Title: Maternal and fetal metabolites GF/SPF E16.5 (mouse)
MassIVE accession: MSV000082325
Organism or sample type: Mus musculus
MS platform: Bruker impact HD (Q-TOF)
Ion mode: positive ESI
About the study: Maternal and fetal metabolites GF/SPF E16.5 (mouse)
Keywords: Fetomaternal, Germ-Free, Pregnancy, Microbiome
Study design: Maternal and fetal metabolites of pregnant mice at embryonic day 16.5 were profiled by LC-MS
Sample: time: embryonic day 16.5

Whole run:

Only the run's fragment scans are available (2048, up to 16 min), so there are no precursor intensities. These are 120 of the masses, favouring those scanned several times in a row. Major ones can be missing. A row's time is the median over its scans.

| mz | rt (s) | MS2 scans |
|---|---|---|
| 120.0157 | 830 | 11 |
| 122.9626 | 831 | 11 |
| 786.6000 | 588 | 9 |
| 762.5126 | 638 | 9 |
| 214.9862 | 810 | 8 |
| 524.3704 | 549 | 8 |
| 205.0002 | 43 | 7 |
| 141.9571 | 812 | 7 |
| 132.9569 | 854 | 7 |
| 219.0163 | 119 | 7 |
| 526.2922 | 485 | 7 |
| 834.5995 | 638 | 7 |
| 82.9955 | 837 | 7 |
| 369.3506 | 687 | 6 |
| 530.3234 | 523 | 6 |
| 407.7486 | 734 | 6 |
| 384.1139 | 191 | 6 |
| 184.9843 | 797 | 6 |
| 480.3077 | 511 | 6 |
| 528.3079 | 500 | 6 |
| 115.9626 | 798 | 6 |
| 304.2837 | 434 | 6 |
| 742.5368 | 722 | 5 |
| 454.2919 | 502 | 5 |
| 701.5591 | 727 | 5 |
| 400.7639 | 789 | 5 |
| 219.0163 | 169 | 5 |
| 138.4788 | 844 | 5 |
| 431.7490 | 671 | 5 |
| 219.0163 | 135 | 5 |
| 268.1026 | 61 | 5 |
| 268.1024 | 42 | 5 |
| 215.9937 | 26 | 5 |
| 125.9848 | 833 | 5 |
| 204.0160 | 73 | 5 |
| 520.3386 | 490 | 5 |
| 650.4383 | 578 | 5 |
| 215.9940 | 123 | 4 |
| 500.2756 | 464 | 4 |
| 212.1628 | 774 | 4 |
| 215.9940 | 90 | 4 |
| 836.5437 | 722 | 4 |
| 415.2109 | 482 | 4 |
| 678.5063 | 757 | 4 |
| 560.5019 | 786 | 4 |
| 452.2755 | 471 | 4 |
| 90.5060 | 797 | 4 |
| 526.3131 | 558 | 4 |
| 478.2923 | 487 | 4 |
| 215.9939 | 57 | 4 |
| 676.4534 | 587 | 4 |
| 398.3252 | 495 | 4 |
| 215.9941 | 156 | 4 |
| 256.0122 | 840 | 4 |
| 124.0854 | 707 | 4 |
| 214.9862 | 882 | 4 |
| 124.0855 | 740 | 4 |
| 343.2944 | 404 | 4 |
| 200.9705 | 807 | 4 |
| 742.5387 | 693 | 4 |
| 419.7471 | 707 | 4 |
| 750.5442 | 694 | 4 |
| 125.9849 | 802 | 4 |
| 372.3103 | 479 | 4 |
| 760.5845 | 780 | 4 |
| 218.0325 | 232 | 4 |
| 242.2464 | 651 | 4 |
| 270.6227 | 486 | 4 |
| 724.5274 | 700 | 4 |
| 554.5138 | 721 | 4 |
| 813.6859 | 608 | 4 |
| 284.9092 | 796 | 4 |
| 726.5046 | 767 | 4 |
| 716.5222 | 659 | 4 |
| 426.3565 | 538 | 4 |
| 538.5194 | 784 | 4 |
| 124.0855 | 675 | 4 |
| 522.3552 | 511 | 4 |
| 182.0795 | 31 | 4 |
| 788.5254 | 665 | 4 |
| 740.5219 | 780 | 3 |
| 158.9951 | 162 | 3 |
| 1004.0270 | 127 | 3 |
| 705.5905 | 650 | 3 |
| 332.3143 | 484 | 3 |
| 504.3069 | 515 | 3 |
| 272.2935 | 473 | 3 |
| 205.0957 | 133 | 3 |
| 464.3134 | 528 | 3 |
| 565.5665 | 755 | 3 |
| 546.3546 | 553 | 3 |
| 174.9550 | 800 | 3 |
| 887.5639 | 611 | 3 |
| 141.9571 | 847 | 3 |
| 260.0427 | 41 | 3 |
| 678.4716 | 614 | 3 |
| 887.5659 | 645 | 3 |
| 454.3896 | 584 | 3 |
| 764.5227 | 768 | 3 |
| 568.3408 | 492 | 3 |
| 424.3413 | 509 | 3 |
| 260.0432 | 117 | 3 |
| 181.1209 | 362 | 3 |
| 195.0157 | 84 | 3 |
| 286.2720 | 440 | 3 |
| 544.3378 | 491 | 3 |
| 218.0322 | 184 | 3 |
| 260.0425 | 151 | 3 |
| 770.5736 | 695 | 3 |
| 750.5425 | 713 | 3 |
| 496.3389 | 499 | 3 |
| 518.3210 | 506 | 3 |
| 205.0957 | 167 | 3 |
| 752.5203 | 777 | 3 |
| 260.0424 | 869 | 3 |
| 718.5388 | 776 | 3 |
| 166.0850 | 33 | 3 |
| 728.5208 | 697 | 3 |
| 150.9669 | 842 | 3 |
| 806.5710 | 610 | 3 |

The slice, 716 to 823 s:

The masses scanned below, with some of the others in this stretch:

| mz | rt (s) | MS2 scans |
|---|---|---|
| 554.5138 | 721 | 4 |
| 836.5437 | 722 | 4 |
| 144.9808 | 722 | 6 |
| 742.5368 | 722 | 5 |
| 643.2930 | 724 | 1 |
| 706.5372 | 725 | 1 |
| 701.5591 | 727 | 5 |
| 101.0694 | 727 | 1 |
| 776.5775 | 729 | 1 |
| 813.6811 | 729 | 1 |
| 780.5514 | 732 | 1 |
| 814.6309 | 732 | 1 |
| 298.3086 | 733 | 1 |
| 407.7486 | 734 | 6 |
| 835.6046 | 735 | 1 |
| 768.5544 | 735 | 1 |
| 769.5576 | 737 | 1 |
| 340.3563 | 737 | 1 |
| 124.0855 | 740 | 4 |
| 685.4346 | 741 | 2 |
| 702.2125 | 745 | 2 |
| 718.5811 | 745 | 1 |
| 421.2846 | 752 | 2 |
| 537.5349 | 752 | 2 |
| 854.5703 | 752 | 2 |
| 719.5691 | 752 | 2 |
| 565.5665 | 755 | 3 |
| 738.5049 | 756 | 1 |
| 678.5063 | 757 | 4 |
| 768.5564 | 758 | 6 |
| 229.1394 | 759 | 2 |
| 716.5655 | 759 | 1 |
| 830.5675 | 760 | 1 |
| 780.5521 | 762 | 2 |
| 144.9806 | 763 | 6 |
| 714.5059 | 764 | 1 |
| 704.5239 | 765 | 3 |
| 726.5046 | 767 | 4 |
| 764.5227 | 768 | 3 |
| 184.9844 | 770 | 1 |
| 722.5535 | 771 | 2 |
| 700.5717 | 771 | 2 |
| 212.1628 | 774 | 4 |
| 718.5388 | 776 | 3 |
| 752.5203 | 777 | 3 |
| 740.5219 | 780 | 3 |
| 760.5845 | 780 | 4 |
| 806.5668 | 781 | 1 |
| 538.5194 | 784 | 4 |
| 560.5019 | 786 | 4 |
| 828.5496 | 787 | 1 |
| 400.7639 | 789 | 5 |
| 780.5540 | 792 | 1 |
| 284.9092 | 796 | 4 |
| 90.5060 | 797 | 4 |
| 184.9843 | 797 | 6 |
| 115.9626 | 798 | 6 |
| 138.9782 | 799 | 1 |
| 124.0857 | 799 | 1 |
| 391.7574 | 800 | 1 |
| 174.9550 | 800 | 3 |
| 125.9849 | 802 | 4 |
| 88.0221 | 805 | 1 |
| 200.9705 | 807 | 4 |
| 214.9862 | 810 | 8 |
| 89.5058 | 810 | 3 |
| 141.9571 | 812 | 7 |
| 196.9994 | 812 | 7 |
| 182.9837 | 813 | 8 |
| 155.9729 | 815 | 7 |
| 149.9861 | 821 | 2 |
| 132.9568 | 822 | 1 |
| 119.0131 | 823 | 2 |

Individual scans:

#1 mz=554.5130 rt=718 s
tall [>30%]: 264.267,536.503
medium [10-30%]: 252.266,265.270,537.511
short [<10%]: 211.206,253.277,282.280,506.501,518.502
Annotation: C34H68NO4+; most likely C34H67NO4 as [M+H]+. No structure assigned. Estimated probability 0.97.
Fragment ions: 211.206 C14H27O+ | 264.267 C18H34N+ | 536.503 C34H66NO3+ (H2O lost)

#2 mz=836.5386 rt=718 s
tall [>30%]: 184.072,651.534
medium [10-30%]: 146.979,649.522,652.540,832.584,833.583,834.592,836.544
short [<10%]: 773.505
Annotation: C46H79NO10P+; most likely C46H78NO10P as [M+H]+. No structure assigned. Estimated probability 0.96.
Fragment ions: 146.979 C3HNO6+• | 184.072 C5H15NO4P+ | 836.544 precursor

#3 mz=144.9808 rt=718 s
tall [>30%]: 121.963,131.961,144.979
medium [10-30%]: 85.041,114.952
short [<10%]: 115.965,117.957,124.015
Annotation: Likely inorganic or metal-containing ion. This scan alone may not settle the call. Estimated probability 0.74.

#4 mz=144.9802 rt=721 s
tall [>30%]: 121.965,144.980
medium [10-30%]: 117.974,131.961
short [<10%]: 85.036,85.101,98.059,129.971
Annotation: Likely inorganic or metal-containing ion. Estimated probability 0.80.

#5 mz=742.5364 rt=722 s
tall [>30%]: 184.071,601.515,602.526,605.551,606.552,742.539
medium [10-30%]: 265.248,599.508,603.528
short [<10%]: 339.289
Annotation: The ion is C41H77NO8P+. Estimated probability 0.98.
Fragment ions: 339.289 C21H39O3+ | 601.515 C39H69O4+ | 602.526 C35H73NO4P+ | 605.551 C39H73O4+ | 742.539 precursor

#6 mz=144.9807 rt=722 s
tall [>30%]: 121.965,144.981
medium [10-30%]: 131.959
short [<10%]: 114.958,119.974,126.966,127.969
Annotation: Likely inorganic or metal-containing ion. Estimated probability 0.80.

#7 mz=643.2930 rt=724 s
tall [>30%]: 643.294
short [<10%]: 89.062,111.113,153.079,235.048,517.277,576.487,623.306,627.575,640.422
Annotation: The ion is C33H50NaO7P2+. Another ion of the same compound would help confirm this.

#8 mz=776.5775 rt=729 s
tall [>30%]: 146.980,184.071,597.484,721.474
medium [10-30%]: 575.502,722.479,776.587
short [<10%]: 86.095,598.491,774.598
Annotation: Best ion formula, uncertain: C42H83NO9P+. Estimated probability 0.62. Likely class: Glycerophospholipids.
Fragment ions: 146.980 C3HNO6+• | 184.071 C5H15NO4P+ | 575.502 C37H67O4+ | 598.491 C35H69NO4P+ | 776.587 precursor

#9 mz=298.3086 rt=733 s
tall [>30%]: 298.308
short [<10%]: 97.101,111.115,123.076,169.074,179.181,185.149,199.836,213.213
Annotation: Best ion formula, uncertain: C19H40NO+. This scan alone may not settle the call.

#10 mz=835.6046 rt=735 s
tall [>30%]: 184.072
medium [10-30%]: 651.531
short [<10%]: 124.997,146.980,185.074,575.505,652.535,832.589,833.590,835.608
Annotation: Likely the lipid PC 40:6 (C48H84NO8P, [M+H]+). What was isolated is the M+1 isotope of that ion. Estimated probability 0.87.

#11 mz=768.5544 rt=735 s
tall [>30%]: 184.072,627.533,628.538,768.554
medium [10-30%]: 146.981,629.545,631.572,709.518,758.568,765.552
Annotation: Best ion formula, uncertain: C43H79NO8P+. Estimated probability 0.88. Likely class: Glycerophospholipids.
Fragment ions: 184.072 C5H15NO4P+ | 627.533 C41H71O4+ | 628.538 C37H75NO4P+ | 709.518 C41H74O7P+ (C2H5NO lost) | 768.554 precursor

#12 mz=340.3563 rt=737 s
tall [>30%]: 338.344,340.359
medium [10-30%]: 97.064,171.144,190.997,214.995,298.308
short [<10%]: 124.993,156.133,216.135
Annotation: Best ion formula, uncertain: C22H46NO+.

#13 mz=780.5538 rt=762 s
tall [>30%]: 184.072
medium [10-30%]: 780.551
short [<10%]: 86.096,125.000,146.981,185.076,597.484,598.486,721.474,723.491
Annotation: Best ion formula, uncertain: C42H80NNaO8P+. Estimated probability 0.62.
Fragment ions: 146.981 C2H5NaO4P+ | 780.551 precursor

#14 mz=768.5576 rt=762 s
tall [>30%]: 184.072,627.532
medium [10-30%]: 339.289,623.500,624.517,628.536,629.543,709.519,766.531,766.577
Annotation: Best ion formula, uncertain: C43H79NO8P+. Estimated probability 0.74. Likely class: Glycerophospholipids.
Fragment ions: 184.072 C5H15NO4P+ | 339.289 C21H39O3+ | 627.532 C41H71O4+ | 709.519 C41H74O7P+ (C2H5NO lost)

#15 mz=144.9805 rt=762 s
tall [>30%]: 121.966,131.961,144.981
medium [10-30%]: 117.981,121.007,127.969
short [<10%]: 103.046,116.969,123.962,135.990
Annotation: Likely inorganic or metal-containing ion. Estimated probability 0.80.

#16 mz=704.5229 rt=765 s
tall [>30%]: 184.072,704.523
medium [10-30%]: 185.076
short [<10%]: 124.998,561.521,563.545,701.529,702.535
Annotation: Fragments are those of a phosphatidylcholine. Mass fits PC 30:1, C38H74NO8P, as [M+H]+.
Fragment ions: 184.072 C5H15NO4P+ | 704.523 precursor

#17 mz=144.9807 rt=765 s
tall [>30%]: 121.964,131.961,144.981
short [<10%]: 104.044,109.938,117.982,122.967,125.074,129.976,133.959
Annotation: Likely inorganic or metal-containing ion. Estimated probability 0.80.

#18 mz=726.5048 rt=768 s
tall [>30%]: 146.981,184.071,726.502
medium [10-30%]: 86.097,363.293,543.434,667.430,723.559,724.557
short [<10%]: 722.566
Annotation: Appears at about the same time as scan 16, and together they fit one molecule, C38H74NO8P, as [M+H]+ there and [M+Na]+ here. So this ion is probably C38H74NNaO8P+.
Fragment ions: 86.097 C5H12N+ | 146.981 C2H5NaO4P+ | 363.293 C26H37N+• | 667.430 C35H65NaO8P+ (C3H9N lost) | 726.502 precursor

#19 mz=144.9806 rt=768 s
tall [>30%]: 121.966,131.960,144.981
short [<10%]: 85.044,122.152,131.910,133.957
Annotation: Likely inorganic or metal-containing ion. This scan alone may not settle the call. Estimated probability 0.68.

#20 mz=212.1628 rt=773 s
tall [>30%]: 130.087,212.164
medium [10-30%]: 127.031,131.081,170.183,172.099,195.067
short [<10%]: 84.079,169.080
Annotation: Best ion formula, uncertain: C12H22NO2+. This scan alone may not settle the call.

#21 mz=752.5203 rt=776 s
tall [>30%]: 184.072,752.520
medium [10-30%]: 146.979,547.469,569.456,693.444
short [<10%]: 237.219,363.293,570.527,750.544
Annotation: Likely the lipid PC 34:5 (C42H74NO8P, [M+H]+). Estimated probability 0.86.
Fragment ions: 184.072 C5H15NO4P+ | 237.219 C16H29O+ | 363.293 C26H37N+• | 547.469 C35H63O4+ | 693.444 C39H66O8P+ (C3H9N lost) | 752.520 precursor

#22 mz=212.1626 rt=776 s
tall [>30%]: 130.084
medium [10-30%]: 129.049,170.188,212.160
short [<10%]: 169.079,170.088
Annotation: Best ion formula, uncertain: C12H22NO2+. This scan alone may not settle the call. Some main peaks are unassigned, so the spectrum may be mixed.

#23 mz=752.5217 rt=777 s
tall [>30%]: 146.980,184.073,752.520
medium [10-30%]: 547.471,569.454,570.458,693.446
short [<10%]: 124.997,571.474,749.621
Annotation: Best ion formula, uncertain: C42H75NO8P+. Estimated probability 0.89. Likely class: Glycerophospholipids.
Fragment ions: 184.073 C5H15NO4P+ | 547.471 C35H63O4+ | 693.446 C39H66O8P+ (C3H9N lost) | 752.520 precursor

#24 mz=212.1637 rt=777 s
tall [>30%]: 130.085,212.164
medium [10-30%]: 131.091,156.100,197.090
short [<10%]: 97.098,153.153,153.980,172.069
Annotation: C12H22NO2+; most likely C12H21NO2 as [M+H]+. No structure assigned.

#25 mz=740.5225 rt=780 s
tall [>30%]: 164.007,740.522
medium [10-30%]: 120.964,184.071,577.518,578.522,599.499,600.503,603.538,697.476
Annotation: Best ion formula, uncertain: C39H76NNaO8P+. Estimated probability 0.81. Likely class: Glycerophospholipids.
Fragment ions: 164.007 C2H8NNaO4P+ | 599.499 C37H68NaO4+ | 600.503 C33H72NNaO4P+ | 697.476 C37H71NaO8P+ (C2H5N lost) | 740.522 precursor

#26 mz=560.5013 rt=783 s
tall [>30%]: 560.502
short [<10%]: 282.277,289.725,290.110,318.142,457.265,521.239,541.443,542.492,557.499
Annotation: The ion is C34H67NNaO3+. Another ion of the same compound would help confirm this.

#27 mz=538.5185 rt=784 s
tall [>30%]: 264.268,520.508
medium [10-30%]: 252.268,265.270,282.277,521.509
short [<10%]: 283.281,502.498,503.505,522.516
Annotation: Level 3: Cer 18:1;O2/16:0 | C34H67NO3 | [M+H]+.
Fragment ions: 252.268 C17H34N+ | 264.268 C18H34N+ | 282.277 C18H36NO+ | 502.498 C34H64NO+ (2 H2O lost) | 520.508 C34H66NO2+ (H2O lost)

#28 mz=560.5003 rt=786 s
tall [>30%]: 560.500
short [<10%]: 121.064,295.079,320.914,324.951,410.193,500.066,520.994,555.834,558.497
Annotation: Appears at about the same time as scan 27, and the two masses fit one molecule, C34H67NO3, as [M+H]+ there and [M+Na]+ here. That would make the ion C34H67NNaO3+.

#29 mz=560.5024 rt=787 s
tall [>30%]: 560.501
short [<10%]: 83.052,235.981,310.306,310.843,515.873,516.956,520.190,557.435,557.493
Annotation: Comes out with scan 27, and the two masses fit one molecule, C34H67NO3, as [M+H]+ there and [M+Na]+ here. So this ion is probably C34H67NNaO3+.

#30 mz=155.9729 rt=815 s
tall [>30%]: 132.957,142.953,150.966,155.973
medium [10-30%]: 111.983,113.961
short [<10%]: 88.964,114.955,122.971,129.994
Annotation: Likely inorganic or metal-containing ion. Estimated probability 0.80.

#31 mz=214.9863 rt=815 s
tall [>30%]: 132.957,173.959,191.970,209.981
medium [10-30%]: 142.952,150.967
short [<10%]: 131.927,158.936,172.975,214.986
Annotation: Likely inorganic or metal-containing ion. Estimated probability 0.80.

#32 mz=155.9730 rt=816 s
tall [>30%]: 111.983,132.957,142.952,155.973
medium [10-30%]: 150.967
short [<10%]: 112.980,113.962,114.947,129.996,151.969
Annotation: Likely inorganic or metal-containing ion. Estimated probability 0.80.

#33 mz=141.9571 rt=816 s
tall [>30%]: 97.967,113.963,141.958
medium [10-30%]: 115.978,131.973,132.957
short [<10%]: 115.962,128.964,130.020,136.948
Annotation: Likely inorganic or metal-containing ion. Estimated probability 0.80.

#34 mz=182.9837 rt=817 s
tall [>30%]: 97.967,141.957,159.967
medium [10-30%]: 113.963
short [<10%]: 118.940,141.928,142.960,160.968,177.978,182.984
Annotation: Likely inorganic or metal-containing ion. Estimated probability 0.80.

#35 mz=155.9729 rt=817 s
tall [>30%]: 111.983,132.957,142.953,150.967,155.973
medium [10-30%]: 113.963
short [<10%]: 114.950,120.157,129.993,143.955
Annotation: Likely inorganic or metal-containing ion. Estimated probability 0.80.

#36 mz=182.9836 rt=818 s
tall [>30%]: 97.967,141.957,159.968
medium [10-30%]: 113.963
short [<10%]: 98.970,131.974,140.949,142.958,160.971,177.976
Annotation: Likely inorganic or metal-containing ion. Estimated probability 0.80.

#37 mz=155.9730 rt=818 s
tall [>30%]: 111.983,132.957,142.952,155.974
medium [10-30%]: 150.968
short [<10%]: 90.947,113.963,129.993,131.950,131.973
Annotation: Likely inorganic or metal-containing ion. Estimated probability 0.80.

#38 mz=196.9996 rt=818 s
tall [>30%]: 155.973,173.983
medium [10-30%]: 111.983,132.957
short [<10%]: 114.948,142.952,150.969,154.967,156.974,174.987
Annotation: Likely inorganic or metal-containing ion. Estimated probability 0.80.

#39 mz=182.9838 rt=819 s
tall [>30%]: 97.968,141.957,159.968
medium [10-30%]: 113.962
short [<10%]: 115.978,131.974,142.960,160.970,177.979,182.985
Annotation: Likely inorganic or metal-containing ion. Estimated probability 0.80.

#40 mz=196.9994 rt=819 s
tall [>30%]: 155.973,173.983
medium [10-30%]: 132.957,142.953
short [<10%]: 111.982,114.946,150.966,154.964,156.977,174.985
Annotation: Likely inorganic or metal-containing ion. Estimated probability 0.80.

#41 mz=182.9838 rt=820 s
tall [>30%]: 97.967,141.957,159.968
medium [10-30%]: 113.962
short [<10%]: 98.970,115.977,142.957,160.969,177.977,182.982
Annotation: Likely inorganic or metal-containing ion. Estimated probability 0.80.

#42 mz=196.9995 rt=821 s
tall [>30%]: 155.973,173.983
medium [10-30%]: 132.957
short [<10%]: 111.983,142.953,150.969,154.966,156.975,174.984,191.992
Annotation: Likely inorganic or metal-containing ion. Estimated probability 0.80.

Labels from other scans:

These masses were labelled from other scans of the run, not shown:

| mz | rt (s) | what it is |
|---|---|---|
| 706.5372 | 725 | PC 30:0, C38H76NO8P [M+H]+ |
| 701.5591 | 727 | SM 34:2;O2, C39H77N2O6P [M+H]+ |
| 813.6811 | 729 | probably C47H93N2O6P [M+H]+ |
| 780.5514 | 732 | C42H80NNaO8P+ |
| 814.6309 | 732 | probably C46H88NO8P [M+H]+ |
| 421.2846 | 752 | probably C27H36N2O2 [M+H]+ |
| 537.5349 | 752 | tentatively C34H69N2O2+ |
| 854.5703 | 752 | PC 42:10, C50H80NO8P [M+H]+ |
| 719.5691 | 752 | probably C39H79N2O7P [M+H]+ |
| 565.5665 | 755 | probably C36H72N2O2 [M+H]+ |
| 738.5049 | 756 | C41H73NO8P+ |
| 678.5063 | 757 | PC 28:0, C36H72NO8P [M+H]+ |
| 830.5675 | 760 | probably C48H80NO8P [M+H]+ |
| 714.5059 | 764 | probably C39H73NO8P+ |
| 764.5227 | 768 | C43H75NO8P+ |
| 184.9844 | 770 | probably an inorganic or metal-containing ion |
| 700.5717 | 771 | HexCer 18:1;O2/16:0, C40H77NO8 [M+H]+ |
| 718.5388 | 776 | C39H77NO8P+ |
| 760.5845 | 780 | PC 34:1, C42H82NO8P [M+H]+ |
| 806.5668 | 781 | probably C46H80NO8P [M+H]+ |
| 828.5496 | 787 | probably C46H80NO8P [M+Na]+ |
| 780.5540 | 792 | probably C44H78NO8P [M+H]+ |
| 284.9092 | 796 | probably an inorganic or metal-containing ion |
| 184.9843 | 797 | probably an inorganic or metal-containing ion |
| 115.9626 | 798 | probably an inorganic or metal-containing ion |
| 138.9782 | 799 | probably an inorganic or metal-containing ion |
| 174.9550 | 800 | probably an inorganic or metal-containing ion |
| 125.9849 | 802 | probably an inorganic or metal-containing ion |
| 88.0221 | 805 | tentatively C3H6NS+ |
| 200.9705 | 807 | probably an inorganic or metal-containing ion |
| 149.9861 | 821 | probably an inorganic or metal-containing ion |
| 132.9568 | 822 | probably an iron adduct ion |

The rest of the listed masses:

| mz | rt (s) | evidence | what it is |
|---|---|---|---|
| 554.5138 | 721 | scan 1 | probably C34H67NO4 [M+H]+ |
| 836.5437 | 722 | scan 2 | probably C46H78NO10P [M+H]+ |
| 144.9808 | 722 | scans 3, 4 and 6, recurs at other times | probably an inorganic or metal-containing ion (perhaps background, or a peak's tail) |
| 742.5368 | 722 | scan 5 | C41H77NO8P+ |
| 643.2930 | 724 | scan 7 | probably C33H50NaO7P2+ |
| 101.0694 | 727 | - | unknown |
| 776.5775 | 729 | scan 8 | tentatively C42H83NO9P+ |
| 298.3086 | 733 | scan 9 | tentatively C19H40NO+ |
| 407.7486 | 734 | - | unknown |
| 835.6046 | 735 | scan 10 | perhaps an isotope peak of C48H85NO8P+ |
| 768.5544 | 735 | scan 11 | tentatively C43H79NO8P+ |
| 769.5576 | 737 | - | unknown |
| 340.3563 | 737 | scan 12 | tentatively C22H46NO+ |
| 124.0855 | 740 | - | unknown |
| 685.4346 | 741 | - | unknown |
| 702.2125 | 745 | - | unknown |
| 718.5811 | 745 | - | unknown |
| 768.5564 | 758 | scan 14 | tentatively C43H79NO8P+ |
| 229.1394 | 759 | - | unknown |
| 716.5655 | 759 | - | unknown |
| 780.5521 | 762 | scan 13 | tentatively C42H80NNaO8P+ |
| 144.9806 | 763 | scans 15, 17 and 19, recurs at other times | probably an inorganic or metal-containing ion (perhaps background, or a peak's tail) |
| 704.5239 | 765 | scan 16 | PC 30:1, C38H74NO8P [M+H]+ |
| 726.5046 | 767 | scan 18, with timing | probably [M+Na]+ of the molecule that gives 704.5239 (PC 30:1) |
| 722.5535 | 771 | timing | probably [M+Na]+ of the molecule that gives 700.5717 (HexCer 18:1;O2/16:0) |
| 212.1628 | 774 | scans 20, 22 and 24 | probably C12H21NO2 [M+H]+ |
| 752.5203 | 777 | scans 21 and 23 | likely PC 34:5, C42H74NO8P [M+H]+ |
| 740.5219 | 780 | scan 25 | tentatively C39H76NNaO8P+ |
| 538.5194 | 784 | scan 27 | Cer 18:1;O2/16:0, C34H67NO3 [M+H]+ |
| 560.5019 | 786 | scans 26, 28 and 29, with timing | probably [M+Na]+ of the molecule that gives 538.5194 (Cer 18:1;O2/16:0) |
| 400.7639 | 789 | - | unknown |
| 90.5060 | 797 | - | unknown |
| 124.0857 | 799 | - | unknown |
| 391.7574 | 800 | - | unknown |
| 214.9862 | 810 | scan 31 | probably an inorganic or metal-containing ion |
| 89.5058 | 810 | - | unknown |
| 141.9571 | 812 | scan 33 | probably an inorganic or metal-containing ion |
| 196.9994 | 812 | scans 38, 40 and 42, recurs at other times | probably an inorganic or metal-containing ion (perhaps background, or a peak's tail) |
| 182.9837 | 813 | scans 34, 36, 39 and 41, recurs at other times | probably an inorganic or metal-containing ion (perhaps background, or a peak's tail) |
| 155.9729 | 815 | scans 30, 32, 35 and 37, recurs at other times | probably an inorganic or metal-containing ion (perhaps background, or a peak's tail) |
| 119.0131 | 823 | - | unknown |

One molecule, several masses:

- At 765 s, 2 masses probably come from one molecule, PC 30:1 (C38H74NO8P): 704.5239 [M+H]+ and 726.5046 [M+Na]+.
- At 771 s, 2 masses probably come from one molecule, HexCer 18:1;O2/16:0 (C40H77NO8): 700.5717 [M+H]+ and 722.5535 [M+Na]+.
- At 784 s, 2 masses probably come from one molecule, Cer 18:1;O2/16:0 (C34H67NO3): 538.5194 [M+H]+ and 560.5019 [M+Na]+.